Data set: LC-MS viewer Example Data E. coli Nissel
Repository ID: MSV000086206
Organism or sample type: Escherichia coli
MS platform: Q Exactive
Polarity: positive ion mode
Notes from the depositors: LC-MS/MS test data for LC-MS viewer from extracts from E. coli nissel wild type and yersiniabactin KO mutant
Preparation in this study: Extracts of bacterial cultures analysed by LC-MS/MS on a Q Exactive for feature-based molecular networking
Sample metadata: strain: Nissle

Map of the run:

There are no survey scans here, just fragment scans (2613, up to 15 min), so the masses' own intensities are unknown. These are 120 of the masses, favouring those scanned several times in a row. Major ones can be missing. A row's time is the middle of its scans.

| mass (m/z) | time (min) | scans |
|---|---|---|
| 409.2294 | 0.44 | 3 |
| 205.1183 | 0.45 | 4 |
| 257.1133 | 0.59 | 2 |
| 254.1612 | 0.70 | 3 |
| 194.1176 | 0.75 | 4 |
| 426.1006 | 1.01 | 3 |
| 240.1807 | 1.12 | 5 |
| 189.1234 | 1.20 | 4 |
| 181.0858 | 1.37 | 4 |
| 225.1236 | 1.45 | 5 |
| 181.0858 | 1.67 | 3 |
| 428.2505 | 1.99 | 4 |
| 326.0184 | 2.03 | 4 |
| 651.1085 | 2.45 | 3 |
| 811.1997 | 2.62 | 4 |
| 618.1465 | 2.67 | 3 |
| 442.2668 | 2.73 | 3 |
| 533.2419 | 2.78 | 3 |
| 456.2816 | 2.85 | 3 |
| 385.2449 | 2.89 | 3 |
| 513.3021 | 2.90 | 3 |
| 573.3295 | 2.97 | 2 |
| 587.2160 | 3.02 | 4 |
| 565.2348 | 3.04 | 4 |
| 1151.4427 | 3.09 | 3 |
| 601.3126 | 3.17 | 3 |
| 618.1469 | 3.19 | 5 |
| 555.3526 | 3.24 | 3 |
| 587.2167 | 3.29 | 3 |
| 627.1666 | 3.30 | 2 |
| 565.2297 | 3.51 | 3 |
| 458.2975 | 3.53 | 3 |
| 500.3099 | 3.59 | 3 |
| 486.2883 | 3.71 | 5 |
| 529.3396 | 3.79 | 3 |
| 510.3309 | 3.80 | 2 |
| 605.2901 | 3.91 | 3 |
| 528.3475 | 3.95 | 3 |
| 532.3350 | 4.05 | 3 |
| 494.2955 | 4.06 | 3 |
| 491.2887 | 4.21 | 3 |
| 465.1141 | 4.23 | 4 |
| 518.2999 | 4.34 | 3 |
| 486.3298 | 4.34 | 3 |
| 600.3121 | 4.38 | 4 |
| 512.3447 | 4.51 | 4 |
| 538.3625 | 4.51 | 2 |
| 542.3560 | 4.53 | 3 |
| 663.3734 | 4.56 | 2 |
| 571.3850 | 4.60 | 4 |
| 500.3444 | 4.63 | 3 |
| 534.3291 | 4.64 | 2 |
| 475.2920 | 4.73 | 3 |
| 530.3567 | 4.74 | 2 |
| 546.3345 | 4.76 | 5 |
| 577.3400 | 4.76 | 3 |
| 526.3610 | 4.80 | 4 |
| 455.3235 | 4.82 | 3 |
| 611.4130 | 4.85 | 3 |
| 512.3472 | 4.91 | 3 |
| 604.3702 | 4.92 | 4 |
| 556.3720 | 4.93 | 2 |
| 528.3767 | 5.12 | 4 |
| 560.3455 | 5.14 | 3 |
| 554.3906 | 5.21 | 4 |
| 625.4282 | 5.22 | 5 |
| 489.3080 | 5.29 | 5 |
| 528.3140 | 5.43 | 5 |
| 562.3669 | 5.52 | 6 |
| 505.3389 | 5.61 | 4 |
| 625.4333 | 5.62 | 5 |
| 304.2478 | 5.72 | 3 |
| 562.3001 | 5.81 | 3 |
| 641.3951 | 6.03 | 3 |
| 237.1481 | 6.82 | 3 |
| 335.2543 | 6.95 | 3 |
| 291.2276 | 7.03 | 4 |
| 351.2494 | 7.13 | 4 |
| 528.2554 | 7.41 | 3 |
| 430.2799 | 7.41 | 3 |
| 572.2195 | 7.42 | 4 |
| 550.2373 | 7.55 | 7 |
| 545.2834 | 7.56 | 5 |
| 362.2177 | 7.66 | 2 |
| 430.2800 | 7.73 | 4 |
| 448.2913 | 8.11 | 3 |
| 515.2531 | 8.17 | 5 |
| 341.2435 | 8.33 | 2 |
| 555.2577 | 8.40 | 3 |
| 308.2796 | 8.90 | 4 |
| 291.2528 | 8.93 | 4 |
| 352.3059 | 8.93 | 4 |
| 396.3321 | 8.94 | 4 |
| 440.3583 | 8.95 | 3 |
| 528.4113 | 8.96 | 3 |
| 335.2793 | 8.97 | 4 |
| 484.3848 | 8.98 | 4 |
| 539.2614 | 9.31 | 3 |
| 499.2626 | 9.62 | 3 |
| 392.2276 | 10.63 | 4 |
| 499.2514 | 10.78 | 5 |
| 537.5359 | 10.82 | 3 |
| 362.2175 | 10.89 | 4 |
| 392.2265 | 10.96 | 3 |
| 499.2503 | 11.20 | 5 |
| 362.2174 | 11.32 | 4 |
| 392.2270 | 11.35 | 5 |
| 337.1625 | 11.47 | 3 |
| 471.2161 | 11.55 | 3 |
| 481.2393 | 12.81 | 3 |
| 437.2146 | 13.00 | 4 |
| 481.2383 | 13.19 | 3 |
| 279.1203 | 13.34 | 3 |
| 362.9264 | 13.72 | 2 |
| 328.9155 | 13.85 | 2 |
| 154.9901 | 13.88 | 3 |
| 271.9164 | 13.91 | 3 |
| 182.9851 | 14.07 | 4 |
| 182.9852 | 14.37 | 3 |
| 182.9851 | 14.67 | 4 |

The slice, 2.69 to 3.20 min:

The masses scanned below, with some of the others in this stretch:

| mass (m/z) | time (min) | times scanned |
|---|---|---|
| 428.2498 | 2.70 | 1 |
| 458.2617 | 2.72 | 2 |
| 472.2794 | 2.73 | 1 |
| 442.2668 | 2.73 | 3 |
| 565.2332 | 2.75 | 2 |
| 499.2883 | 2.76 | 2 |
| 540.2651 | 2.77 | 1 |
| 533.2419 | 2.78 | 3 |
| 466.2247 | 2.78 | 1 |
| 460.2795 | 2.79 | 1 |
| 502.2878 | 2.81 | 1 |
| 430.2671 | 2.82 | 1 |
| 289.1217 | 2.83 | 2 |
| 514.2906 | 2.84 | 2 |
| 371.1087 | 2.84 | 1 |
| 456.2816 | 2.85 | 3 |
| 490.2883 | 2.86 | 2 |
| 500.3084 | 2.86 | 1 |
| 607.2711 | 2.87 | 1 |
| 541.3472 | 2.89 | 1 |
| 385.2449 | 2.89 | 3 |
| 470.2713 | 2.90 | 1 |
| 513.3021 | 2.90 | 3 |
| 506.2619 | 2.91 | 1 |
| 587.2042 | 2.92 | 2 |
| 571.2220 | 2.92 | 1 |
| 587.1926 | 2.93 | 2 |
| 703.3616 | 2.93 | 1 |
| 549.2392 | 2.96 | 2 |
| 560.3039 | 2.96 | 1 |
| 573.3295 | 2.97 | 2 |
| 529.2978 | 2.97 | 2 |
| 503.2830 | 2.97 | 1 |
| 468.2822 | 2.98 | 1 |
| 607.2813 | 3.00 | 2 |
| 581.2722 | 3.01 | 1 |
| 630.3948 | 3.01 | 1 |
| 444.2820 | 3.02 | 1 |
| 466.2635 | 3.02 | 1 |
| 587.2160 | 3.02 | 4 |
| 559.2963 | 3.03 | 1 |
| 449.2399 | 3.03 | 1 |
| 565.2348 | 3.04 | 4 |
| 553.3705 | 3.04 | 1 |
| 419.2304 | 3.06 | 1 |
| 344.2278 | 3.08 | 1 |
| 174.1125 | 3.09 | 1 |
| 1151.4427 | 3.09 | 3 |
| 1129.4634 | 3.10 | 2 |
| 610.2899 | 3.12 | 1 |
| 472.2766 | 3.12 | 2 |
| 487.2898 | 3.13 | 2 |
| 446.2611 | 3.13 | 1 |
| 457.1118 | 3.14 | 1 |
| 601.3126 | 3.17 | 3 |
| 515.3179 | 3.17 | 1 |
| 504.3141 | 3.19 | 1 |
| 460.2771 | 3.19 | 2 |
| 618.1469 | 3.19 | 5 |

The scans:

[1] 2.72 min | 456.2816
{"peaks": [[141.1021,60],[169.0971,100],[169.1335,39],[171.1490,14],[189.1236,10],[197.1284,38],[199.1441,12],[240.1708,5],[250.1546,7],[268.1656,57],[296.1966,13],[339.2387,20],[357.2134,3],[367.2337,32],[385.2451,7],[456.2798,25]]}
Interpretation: C21H38N5O6+; most likely C21H37N5O6 as [M+H]+. No structure assigned. (p = 0.99). Likely class: Polypeptides.
Chance of each structure for C21H37N5O6 [M+H]+:
  CC(N)C(=O)N1CCCC1C(=O)NC(C(=O)NC(C(=O)NC(C)C(=O)O)C(C)C)C(C)C (in silico) (0.22)
  none of these (0.78)
Peak assignments:
  456.2798 precursor
  385.2451 C18H33N4O5+ (loss of C3H5NO)
  367.2337 C18H31N4O4+ (loss of C3H7NO2)
  339.2387 C17H31N4O3+
  296.1966 C15H26N3O3+
  268.1656 C13H22N3O3+
  250.1546 C13H20N3O2+
  240.1708 C12H22N3O2+
  199.1441 C10H19N2O2+
  197.1284 C10H17N2O2+
  189.1236 C8H17N2O3+
  171.1490 C9H19N2O+
  169.1335 C9H17N2O+
  169.0971 C8H13N2O2+
  141.1021 C7H13N2O+

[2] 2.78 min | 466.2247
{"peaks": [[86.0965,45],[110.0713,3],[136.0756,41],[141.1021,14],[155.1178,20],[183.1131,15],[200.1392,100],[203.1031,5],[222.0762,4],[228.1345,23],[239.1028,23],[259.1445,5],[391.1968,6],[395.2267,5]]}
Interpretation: Small ions: 155.1178 C8H15N2O+, 141.1021 C7H13N2O+, 136.0756 C8H10NO+, 86.0965 C5H12N+. No confident formula. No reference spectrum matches.

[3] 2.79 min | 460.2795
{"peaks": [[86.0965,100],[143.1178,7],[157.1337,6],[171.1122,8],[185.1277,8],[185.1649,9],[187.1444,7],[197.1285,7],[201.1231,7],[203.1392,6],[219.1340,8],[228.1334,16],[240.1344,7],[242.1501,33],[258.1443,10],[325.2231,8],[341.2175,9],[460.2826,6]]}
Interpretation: Best ion formula, uncertain: C21H44NNaO6P+. The call may need more than this one scan. (p = 0.64).
Peak assignments:
  460.2826 precursor
  86.0965 C5H12N+

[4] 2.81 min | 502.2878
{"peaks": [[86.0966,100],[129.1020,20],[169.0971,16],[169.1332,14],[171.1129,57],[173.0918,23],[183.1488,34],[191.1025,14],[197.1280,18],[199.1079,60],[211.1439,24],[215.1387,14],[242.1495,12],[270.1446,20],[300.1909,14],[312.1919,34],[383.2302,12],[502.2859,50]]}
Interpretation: Small ions: 173.0918 C7H13N2O3+, 171.1129 C8H15N2O2+, 169.1332 C9H17N2O+, 169.0971 C8H13N2O2+, 129.1020 C6H13N2O+, 86.0966 C5H12N+. Formula candidates: C22H40N5O8+, score 0.30. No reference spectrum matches.

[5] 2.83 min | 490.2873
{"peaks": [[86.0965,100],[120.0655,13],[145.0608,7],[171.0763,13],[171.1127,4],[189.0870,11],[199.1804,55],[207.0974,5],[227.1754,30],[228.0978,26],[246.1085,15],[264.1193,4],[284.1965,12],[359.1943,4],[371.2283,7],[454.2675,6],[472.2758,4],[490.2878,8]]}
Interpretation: C21H40N5O8+; most likely C21H39N5O8 as [M+H]+. No structure assigned. (p = 1.00). Likely class: Polypeptides.
Peak assignments:
  490.2878 precursor
  472.2758 C21H38N5O7+ (loss of H2O)
  371.2283 C17H31N4O5+
  284.1965 C14H26N3O3+
  264.1193 C9H18N3O6+
  246.1085 C9H16N3O5+
  228.0978 C9H14N3O4+
  227.1754 C12H23N2O2+
  207.0974 C7H15N2O5+
  199.1804 C11H23N2O+
  189.0870 C7H13N2O4+
  171.1127 C8H15N2O2+
  171.0763 C7H11N2O3+
  145.0608 C5H9N2O3+
  120.0655 C4H10NO3+
  86.0965 C5H12N+

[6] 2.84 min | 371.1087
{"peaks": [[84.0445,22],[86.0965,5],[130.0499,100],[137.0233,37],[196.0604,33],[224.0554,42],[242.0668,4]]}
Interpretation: C15H19N2O9+; most likely C15H18N2O9 as [M+H]+. No structure assigned. (p = 0.98). Likely class: Carboxylic acids and derivatives.
Chance of each structure for C15H18N2O9 [M+H]+:
  O=C(O)CCC(NC(=O)C(CO)NC(=O)c1cccc(O)c1O)C(=O)O (in silico) (0.19)
  none of these (0.81)
Peak assignments:
  224.0554 C10H10NO5+
  196.0604 C9H10NO4+
  137.0233 C7H5O3+
  130.0499 C5H8NO3+
  86.0965 C5H12N+
  84.0445 C4H6NO+

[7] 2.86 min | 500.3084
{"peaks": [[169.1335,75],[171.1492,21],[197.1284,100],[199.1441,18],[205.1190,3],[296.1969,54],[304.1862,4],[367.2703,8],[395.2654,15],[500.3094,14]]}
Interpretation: C23H42N5O7+; most likely C23H41N5O7 as [M+H]+. No structure assigned. (p = 0.98).
Chance of each structure for C23H41N5O7 [M+H]+:
  CC(C)C(NC(=O)C1CCCN1)C(=O)NC(C(=O)NC(C(=O)NC(CO)C(=O)O)C(C)C)C(C)C (in silico) (0.16)
  none of these (0.84)
Peak assignments:
  500.3094 precursor
  395.2654 C20H35N4O4+
  367.2703 C19H35N4O3+
  304.1862 C13H26N3O5+
  296.1969 C15H26N3O3+
  199.1441 C10H19N2O2+
  197.1284 C10H17N2O2+
  171.1492 C9H19N2O+
  169.1335 C9H17N2O+

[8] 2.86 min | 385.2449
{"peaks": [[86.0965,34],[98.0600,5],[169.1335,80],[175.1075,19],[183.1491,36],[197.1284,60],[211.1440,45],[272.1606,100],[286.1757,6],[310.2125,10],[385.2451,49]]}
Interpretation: C18H33N4O5+; most likely C18H32N4O5 as [M+H]+. No structure assigned. (p = 1.00). Likely class: Polypeptides.
Chance of each structure for C18H32N4O5 [M+H]+:
  CCC(C)C(N)C(=O)N1CCCC1C(=O)NC(C(=O)NCC(=O)O)C(C)C (in silico) (0.07)
  CC(C)CC(N)C(=O)N1CCCC1C(=O)NC(C(=O)NCC(=O)O)C(C)C (in silico) (0.04)
  none of these (0.89)
Peak assignments:
  385.2451 precursor
  310.2125 C16H28N3O3+ (loss of C2H5NO2)
  286.1757 C13H24N3O4+ (loss of C5H9NO)
  272.1606 C12H22N3O4+
  211.1440 C11H19N2O2+
  197.1284 C10H17N2O2+
  183.1491 C10H19N2O+
  175.1075 C7H15N2O3+
  169.1335 C9H17N2O+
  98.0600 C5H8NO+
  86.0965 C5H12N+

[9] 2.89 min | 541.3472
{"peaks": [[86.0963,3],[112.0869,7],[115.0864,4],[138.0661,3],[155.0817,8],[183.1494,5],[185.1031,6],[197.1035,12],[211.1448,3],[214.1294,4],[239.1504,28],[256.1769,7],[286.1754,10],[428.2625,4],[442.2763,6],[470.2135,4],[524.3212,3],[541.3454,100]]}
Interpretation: Level 4: C24H45N8O6+.
Peak assignments:
  541.3454 precursor
  442.2763 C19H36N7O5+ (loss of C5H9NO)
  428.2625 C18H34N7O5+
  286.1754 C13H24N3O4+
  256.1769 C11H22N5O2+
  239.1504 C11H19N4O2+
  214.1294 C8H16N5O2+
  211.1448 C11H19N2O2+
  197.1035 C8H13N4O2+
  185.1031 C7H13N4O2+
  183.1494 C10H19N2O+
  155.0817 C7H11N2O2+
  138.0661 C6H8N3O+
  115.0864 C5H11N2O+
  112.0869 C5H10N3+
  86.0963 C5H12N+

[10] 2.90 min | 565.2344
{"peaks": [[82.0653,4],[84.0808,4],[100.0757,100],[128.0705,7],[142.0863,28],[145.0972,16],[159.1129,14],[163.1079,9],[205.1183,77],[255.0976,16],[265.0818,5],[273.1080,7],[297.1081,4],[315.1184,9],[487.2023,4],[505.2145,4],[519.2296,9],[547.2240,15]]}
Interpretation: [M+H]+ of Aerobactin (C22H36N4O13); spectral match. N(C(=O)CC(O)(CC(=O)NC(CCCCN(O)C(C)=O)C(=O)O)C(=O)O)C(CCCCN(O)C(C)=O)C(=O)O.
Peak assignments:
  547.2240 C22H35N4O12+ (loss of H2O)
  519.2296 C21H35N4O11+ (loss of CH2O2)
  505.2145 C20H33N4O11+ (loss of C2H4O2)
  487.2023 C20H31N4O10+ (loss of C2H6O3)
  315.1184 C13H19N2O7+
  297.1081 C13H17N2O6+
  273.1080 C11H17N2O6+
  265.0818 C12H13N2O5+
  255.0976 C11H15N2O5+
  205.1183 C8H17N2O4+ from *NC(CCCCN(O)C(C)=O)C(=O)O
  163.1079 C6H15N2O3+
  159.1129 C7H15N2O2+
  145.0972 C6H13N2O2+
  142.0863 C7H12NO2+
  128.0705 C6H10NO2+
  100.0757 C5H10NO+
  84.0808 C5H10N+
  82.0653 C5H8N+

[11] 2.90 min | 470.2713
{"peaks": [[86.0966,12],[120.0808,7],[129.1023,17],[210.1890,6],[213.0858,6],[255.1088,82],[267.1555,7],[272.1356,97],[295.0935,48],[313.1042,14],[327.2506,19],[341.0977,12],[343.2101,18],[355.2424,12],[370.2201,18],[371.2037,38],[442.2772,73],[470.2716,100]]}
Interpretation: Neutral losses: CO to 442.2772. Small ions: 129.1023 C6H13N2O+, 120.0808 C8H10N+, 86.0966 C5H12N+. No confident formula. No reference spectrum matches.

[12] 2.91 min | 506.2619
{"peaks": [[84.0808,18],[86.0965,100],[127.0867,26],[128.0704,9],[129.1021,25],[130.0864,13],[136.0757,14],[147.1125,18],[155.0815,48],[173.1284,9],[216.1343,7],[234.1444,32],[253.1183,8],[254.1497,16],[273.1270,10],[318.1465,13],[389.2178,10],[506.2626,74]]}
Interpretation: Small ions: 173.1284 C8H17N2O2+, 155.0815 C7H11N2O2+, 147.1125 C6H15N2O2+, 136.0757 C8H10NO+, 130.0864 C6H12NO2+, 129.1021 C6H13N2O+, 128.0704 C6H10NO2+, 127.0867 C6H11N2O+, 86.0965 C5H12N+, 84.0808 C5H10N+. Formula candidates: C24H36N5O7+, score 0.17. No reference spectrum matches.

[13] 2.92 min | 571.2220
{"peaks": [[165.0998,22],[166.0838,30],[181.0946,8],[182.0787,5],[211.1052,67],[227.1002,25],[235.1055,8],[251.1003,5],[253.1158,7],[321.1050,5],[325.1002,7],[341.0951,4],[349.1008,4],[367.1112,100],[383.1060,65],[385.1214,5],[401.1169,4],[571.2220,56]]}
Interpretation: C22H36N4NaO12+; most likely C22H36N4O12 as [M+Na]+. No structure assigned. This ion alone may not settle the call. (p = 0.93).
Peak assignments:
  571.2220 precursor
  383.1060 C14H20N2NaO9+
  367.1112 C14H20N2NaO8+
  349.1008 C14H18N2NaO7+
  325.1002 C12H18N2NaO7+
  253.1158 C10H18N2NaO4+
  251.1003 C10H16N2NaO4+
  235.1055 C10H16N2NaO3+
  227.1002 C8H16N2NaO4+
  211.1052 C8H16N2NaO3+
  182.0787 C7H13NNaO3+
  181.0946 C7H14N2NaO2+
  166.0838 C7H13NNaO2+
  165.0998 C7H14N2NaO+

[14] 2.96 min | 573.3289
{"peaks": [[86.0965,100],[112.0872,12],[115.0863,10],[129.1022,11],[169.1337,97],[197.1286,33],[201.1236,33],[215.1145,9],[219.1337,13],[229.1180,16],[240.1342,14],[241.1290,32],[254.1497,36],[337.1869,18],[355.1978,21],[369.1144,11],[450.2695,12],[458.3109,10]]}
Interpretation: Best formula C30H44N4O7 as [M+H]+; not identified further.
Peak assignments:
  355.1978 C16H27N4O5+
  337.1869 C16H25N4O4+
  254.1497 C12H20N3O3+
  240.1342 C11H18N3O3+
  229.1180 C10H17N2O4+
  219.1337 C9H19N2O4+
  215.1145 C8H15N4O3+
  201.1236 C9H17N2O3+
  197.1286 C10H17N2O2+
  169.1337 C9H17N2O+
  129.1022 C6H13N2O+
  115.0863 C5H11N2O+
  112.0872 C5H10N3+
  86.0965 C5H12N+

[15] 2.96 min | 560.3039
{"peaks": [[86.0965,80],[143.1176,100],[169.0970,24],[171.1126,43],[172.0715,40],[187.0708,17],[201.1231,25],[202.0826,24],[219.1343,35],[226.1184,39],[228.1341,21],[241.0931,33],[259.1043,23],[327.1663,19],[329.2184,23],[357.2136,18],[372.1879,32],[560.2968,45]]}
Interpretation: Best ion formula, uncertain: C23H42N7O9+. (p = 0.61).
Peak assignments:
  372.1879 C15H26N5O6+
  357.2136 C16H29N4O5+
  329.2184 C15H29N4O4+
  327.1663 C14H23N4O5+
  259.1043 C9H15N4O5+
  241.0931 C9H13N4O4+
  228.1341 C10H18N3O3+
  226.1184 C10H16N3O3+
  219.1343 C9H19N2O4+
  201.1231 C9H17N2O3+
  187.0708 C7H11N2O4+
  172.0715 C6H10N3O3+
  171.1126 C8H15N2O2+
  169.0970 C8H13N2O2+
  143.1176 C7H15N2O+
  86.0965 C5H12N+

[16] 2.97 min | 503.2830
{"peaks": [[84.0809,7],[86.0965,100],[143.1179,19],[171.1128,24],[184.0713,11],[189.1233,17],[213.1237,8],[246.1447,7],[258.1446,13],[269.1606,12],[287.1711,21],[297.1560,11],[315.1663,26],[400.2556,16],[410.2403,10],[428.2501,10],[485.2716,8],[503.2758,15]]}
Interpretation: C21H39N6O8+; most likely C21H38N6O8 as [M+H]+. No structure assigned. (p = 1.00).
Peak assignments:
  485.2716 C21H37N6O7+ (loss of H2O)
  428.2501 C19H34N5O6+ (loss of C2H5NO2)
  410.2403 C19H32N5O5+ (loss of C2H7NO3)
  400.2556 C18H34N5O5+
  315.1663 C13H23N4O5+
  297.1560 C13H21N4O4+
  287.1711 C12H23N4O4+
  269.1606 C12H21N4O3+
  258.1446 C11H20N3O4+
  246.1447 C10H20N3O4+
  213.1237 C10H17N2O3+
  189.1233 C8H17N2O3+
  184.0713 C7H10N3O3+
  171.1128 C8H15N2O2+
  143.1179 C7H15N2O+
  86.0965 C5H12N+
  84.0809 C5H10N+

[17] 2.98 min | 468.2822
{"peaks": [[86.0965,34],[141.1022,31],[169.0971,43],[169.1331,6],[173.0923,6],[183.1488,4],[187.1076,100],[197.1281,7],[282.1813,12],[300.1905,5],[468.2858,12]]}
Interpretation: C22H38N5O6+; most likely C22H37N5O6 as [M+H]+. No structure assigned. (p = 0.72).
Chance of each structure for C22H37N5O6 [M+H]+:
  CC=C1NC(=O)C(C(C)CC)NC(=O)C(C)(C)NC(=O)C(C(C)O)NC(=O)C(C)(C)NC1=O (in silico) (0.10)
  CC(C)CC1NC(=O)C(C(C)O)NC(=O)C(C)(C)NC(=O)C(C)NC(=O)C2CCCN2C1=O (in silico) (0.03)
  none of these (0.87)
Peak assignments:
  468.2858 precursor
  282.1813 C14H24N3O3+
  197.1281 C10H17N2O2+
  187.1076 C8H15N2O3+
  173.0923 C7H13N2O3+
  169.1331 C9H17N2O+
  169.0971 C8H13N2O2+
  141.1022 C7H13N2O+
  86.0965 C5H12N+

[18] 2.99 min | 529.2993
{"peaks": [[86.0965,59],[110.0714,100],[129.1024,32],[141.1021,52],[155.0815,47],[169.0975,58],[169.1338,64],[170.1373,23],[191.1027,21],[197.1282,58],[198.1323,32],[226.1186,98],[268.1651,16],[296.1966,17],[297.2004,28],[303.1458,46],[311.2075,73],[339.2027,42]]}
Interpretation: Small ions: 169.1338 C9H17N2O+, 169.0975 C8H13N2O2+, 155.0815 C7H11N2O2+, 141.1021 C7H13N2O+, 129.1024 C6H13N2O+, 110.0714 C5H8N3+, 86.0965 C5H12N+. No confident formula. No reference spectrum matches.

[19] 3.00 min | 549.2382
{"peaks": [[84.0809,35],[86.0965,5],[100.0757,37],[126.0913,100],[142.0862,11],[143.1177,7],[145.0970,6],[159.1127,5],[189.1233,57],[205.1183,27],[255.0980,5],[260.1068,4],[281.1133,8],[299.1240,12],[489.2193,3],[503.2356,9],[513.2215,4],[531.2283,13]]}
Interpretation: Elutes with scan 13, and the two masses fit one molecule, C22H36N4O12, as [M+Na]+ there and [M+H]+ here. The ion is then C22H37N4O12+.
Chance of each structure for C22H36N4O12 [M+H]+:
  CC(=O)NCCCCC(NC(=O)CC(O)(CC(=O)NC(CCCCN(O)C(C)=O)C(=O)O)C(=O)O)C(=O)O (in silico) (0.16)
  none of these (0.84)
Peak assignments:
  531.2283 C22H35N4O11+ (loss of H2O)
  503.2356 C21H35N4O10+ (loss of CH2O2)
  299.1240 C13H19N2O6+
  281.1133 C13H17N2O5+
  260.1068 C18H14NO+
  255.0980 C11H15N2O5+
  205.1183 C8H17N2O4+
  189.1233 C8H17N2O3+
  159.1127 C7H15N2O2+
  145.0970 C6H13N2O2+
  143.1177 C7H15N2O+
  142.0862 C7H12NO2+
  126.0913 C7H12NO+
  100.0757 C5H10NO+
  86.0965 C5H12N+
  84.0809 C5H10N+

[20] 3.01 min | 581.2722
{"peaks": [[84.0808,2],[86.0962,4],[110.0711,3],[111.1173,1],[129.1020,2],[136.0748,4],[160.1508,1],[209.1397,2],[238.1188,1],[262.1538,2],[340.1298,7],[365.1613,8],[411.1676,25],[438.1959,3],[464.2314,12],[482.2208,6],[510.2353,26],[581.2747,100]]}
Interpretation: Small ions: 129.1020 C6H13N2O+, 111.1173 C8H15+, 110.0711 C5H8N3+, 86.0962 C5H12N+, 84.0808 C5H10N+. No confident formula. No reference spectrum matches.

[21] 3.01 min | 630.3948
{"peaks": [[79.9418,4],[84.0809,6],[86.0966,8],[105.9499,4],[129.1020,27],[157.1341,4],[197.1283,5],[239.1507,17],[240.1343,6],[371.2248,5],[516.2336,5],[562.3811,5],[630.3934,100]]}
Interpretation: Small ions: 157.1341 C8H17N2O+, 129.1020 C6H13N2O+, 86.0966 C5H12N+, 84.0809 C5H10N+. No confident formula. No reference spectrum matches.

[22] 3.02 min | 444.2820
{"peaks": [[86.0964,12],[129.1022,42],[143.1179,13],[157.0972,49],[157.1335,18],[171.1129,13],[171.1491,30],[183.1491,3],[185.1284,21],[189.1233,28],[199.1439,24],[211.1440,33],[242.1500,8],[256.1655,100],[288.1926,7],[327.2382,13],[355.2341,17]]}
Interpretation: C20H38N5O6+; most likely C20H37N5O6 as [M+H]+. No structure assigned. (p = 0.96).
Peak assignments:
  355.2341 C17H31N4O4+ (loss of C3H7NO2)
  327.2382 C16H31N4O3+
  288.1926 C13H26N3O4+
  256.1655 C12H22N3O3+
  242.1500 C11H20N3O3+
  211.1440 C11H19N2O2+
  199.1439 C10H19N2O2+
  189.1233 C8H17N2O3+
  185.1284 C9H17N2O2+
  171.1491 C9H19N2O+
  171.1129 C8H15N2O2+
  157.1335 C8H17N2O+
  157.0972 C7H13N2O2+
  143.1179 C7H15N2O+
  129.1022 C6H13N2O+
  86.0964 C5H12N+

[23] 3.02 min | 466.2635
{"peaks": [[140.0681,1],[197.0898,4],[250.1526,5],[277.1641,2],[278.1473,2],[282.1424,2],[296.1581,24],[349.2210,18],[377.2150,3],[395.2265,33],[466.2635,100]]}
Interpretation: Comes out with scan 22, and the two masses fit one molecule, C20H37N5O6, as [M+H]+ there and [M+Na]+ here. So this ion is probably C20H37N5NaO6+.
Peak assignments:
  466.2635 precursor
  395.2265 C17H32N4NaO5+ (loss of C3H5NO)
  377.2150 C17H30N4NaO4+ (loss of C3H7NO2)
  349.2210 C16H30N4NaO3+
  296.1581 C12H23N3NaO4+
  282.1424 C11H21N3NaO4+
  278.1473 C12H21N3NaO3+
  250.1526 C11H21N3NaO2+
  197.0898 C7H14N2NaO3+

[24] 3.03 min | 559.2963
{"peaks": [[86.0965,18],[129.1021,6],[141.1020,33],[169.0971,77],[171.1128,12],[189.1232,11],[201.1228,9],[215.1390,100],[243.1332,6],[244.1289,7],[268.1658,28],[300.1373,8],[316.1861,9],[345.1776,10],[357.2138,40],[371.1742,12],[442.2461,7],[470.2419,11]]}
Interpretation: Small ions: 171.1128 C8H15N2O2+, 169.0971 C8H13N2O2+, 141.1020 C7H13N2O+, 129.1021 C6H13N2O+, 86.0965 C5H12N+. No confident formula. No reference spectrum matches.

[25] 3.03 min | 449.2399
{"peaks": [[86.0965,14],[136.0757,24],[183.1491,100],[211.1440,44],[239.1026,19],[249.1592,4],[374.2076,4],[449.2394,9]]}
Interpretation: C22H33N4O6+; most likely C22H32N4O6 as [M+H]+. No structure assigned. (p = 1.00). Likely class: Polypeptides.
Chance of each structure for C22H32N4O6 [M+H]+:
  CC(C)CC(NC(=O)C1CCCN1)C(=O)NC(Cc1ccc(O)cc1)C(=O)NCC(=O)O (in silico) (0.09)
  CCC(C)C(NC(=O)C1CCCN1)C(=O)NC(Cc1ccc(O)cc1)C(=O)NCC(=O)O (in silico) (0.06)
  none of these (0.85)
Peak assignments:
  449.2394 precursor
  374.2076 C20H28N3O4+ (loss of C2H5NO2)
  239.1026 C11H15N2O4+
  211.1440 C11H19N2O2+
  183.1491 C10H19N2O+
  136.0757 C8H10NO+
  86.0965 C5H12N+

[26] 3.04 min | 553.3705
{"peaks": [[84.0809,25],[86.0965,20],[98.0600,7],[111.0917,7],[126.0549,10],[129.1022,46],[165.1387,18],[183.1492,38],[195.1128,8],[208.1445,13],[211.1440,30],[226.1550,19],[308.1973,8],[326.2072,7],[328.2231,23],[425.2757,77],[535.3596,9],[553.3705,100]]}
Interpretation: C27H49N6O6+; most likely C27H48N6O6 as [M+H]+. No structure assigned. (p = 0.96). Likely class: Polypeptides.
Chance of each structure for C27H48N6O6 [M+H]+:
  CC(C)CC(NC(=O)C1CCCN1C(=O)C1CCCN1C(=O)C(N)CCCCN)C(=O)NC(C(=O)O)C(C)C (in silico) (0.10)
  CCC(C)C(NC(=O)C1CCCN1C(=O)C1CCCN1C(=O)C(N)CCCCN)C(=O)NC(C(=O)O)C(C)C (in silico) (0.04)
  none of these (0.86)
Peak assignments:
  553.3705 precursor
  535.3596 C27H47N6O5+ (loss of H2O)
  425.2757 C21H37N4O5+
  328.2231 C16H30N3O4+
  326.2072 C16H28N3O4+
  308.1973 C16H26N3O3+
  226.1550 C11H20N3O2+
  211.1440 C11H19N2O2+
  208.1445 C11H18N3O+
  195.1128 C10H15N2O2+
  183.1492 C10H19N2O+
  165.1387 C10H17N2+
  129.1022 C6H13N2O+
  126.0549 C6H8NO2+
  111.0917 C6H11N2+
  98.0600 C5H8NO+
  86.0965 C5H12N+
  84.0809 C5H10N+

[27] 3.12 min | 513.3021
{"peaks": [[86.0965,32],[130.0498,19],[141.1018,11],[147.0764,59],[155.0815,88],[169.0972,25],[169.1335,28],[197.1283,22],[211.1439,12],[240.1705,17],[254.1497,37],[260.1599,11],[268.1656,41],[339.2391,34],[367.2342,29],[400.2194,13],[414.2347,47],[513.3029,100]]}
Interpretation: C23H41N6O7+; most likely C23H40N6O7 as [M+H]+. No structure assigned. (p = 0.95).
Peak assignments:
  513.3029 precursor
  414.2347 C18H32N5O6+ (loss of C5H9NO)
  400.2194 C17H30N5O6+
  367.2342 C18H31N4O4+
  339.2391 C17H31N4O3+
  268.1656 C13H22N3O3+
  260.1599 C11H22N3O4+
  254.1497 C12H20N3O3+
  240.1705 C12H22N3O2+
  211.1439 C11H19N2O2+
  197.1283 C10H17N2O2+
  169.1335 C9H17N2O+
  169.0972 C8H13N2O2+
  155.0815 C7H11N2O2+
  147.0764 C5H11N2O3+
  141.1018 C7H13N2O+
  130.0498 C5H8NO3+
  86.0965 C5H12N+

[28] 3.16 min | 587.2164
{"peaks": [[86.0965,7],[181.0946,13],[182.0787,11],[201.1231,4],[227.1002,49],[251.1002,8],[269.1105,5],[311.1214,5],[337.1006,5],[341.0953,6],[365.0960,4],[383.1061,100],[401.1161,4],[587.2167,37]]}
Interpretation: This mass peaks at the same time as that of scan 10, and the two masses fit one molecule, C22H36N4O13, as [M+H]+ there and [M+Na]+ here. Likely Aerobactin, CC(=O)N(O)CCCCC(NC(=O)CC(O)(CC(=O)NC(CCCCN(O)C(C)=O)C(=O)O)C(=O)O)C(=O)O (C22H36N4O13, [M+Na]+). (p = 0.74). Likely class: Carboxylic acids and derivatives.
Chance of each structure for C22H36N4O13 [M+Na]+:
  Aerobactin, CC(=O)N(O)CCCCC(NC(=O)CC(O)(CC(=O)NC(CCCCN(O)C(C)=O)C(=O)O)C(=O)O)C(=O)O (0.74)
  CC(=O)N(O)CCCCC(NC(=O)CC(O)(CC(=O)O)C(=O)NC(CCCCN(O)C(C)=O)C(=O)O)C(=O)O (in silico) (0.03)
  none of these (0.23)
Peak assignments:
  587.2167 precursor
  383.1061 C14H20N2NaO9+
  365.0960 C14H18N2NaO8+
  341.0953 C12H18N2NaO8+
  337.1006 C13H18N2NaO7+
  311.1214 C12H20N2NaO6+
  269.1105 C10H18N2NaO5+
  251.1002 C10H16N2NaO4+
  227.1002 C8H16N2NaO4+
  201.1231 C9H17N2O3+
  182.0787 C7H13NNaO3+
  181.0946 C7H14N2NaO2+
  86.0965 C5H12N+

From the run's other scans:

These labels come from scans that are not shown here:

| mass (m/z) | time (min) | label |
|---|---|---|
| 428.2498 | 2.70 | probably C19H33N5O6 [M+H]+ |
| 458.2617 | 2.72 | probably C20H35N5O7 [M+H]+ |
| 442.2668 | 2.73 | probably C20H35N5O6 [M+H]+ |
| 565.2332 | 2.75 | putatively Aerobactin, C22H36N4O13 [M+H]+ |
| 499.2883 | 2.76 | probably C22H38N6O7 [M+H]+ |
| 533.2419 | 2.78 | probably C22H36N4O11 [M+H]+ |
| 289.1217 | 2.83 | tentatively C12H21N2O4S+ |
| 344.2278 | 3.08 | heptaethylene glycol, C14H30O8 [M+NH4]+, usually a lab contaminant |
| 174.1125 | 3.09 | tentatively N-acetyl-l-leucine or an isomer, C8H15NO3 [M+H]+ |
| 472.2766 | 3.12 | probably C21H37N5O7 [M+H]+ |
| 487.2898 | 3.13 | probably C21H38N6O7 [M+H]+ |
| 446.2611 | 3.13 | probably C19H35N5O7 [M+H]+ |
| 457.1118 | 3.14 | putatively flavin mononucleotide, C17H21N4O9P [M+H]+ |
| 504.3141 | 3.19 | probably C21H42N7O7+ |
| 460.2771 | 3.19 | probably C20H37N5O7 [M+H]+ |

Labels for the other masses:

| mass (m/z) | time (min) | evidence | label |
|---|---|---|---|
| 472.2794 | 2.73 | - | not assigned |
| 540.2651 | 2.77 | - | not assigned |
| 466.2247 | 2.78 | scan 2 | not assigned |
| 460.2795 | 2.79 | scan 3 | tentatively C21H44NNaO6P+ |
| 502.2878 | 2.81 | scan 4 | not assigned |
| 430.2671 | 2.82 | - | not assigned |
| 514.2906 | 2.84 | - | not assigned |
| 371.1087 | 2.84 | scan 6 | probably C15H18N2O9 [M+H]+ |
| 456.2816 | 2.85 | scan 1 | probably C21H37N5O6 [M+H]+ |
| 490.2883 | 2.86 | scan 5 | probably C21H39N5O8 [M+H]+ |
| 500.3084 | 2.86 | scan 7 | probably C23H41N5O7 [M+H]+ |
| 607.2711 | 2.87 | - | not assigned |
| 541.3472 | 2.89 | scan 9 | C24H45N8O6+ |
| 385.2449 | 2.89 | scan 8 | probably C18H32N4O5 [M+H]+ |
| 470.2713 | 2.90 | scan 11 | not assigned |
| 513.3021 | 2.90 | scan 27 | probably C23H40N6O7 [M+H]+ |
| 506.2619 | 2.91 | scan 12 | not assigned |
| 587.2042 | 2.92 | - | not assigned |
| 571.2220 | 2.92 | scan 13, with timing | probably [M+Na]+ of the molecule that gives 549.2392 (C22H36N4O12) |
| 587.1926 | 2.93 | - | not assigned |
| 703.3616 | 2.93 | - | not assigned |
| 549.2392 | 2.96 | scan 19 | probably C22H36N4O12 [M+H]+ |
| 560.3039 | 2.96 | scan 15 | tentatively C23H42N7O9+ |
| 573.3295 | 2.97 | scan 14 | probably C30H44N4O7 [M+H]+ |
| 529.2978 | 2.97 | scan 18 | not assigned |
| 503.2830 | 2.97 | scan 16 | probably C21H38N6O8 [M+H]+ |
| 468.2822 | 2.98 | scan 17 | probably C22H37N5O6 [M+H]+ |
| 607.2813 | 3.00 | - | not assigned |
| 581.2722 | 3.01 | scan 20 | not assigned |
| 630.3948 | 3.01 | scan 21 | not assigned |
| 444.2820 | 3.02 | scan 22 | probably C20H37N5O6 [M+H]+ |
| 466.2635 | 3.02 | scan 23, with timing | probably [M+Na]+ of the molecule that gives 444.2820 (C20H37N5O6) |
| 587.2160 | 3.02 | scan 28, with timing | probably [M+Na]+ of the molecule that gives 565.2348 (putatively Aerobactin) |
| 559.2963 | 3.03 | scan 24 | not assigned |
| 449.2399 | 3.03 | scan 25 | probably C22H32N4O6 [M+H]+ |
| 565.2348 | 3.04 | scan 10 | putatively Aerobactin, C22H36N4O13 [M+H]+ |
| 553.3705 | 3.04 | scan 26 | probably C27H48N6O6 [M+H]+ |
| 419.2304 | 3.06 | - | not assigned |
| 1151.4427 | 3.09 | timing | probably [2M+Na]+ of the molecule that gives 565.2348 (putatively Aerobactin) |
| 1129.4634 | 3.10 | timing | probably [2M+H]+ of the molecule that gives 565.2348 (putatively Aerobactin) |
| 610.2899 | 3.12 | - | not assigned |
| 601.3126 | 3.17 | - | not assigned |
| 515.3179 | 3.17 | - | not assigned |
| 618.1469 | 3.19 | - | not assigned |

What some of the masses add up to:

- At 2.96 min, 2 masses probably come from one molecule, C22H36N4O12: 549.2392 [M+H]+ and 571.2220 [M+Na]+.
- At 3.02 min, 2 masses probably come from one molecule, C20H37N5O6: 444.2820 [M+H]+ and 466.2635 [M+Na]+.
- At 3.04 min, 4 masses probably come from one molecule, putatively Aerobactin (C22H36N4O13): 565.2348 [M+H]+, 587.2160 [M+Na]+, 1129.4634 [2M+H]+ and 1151.4427 [2M+Na]+.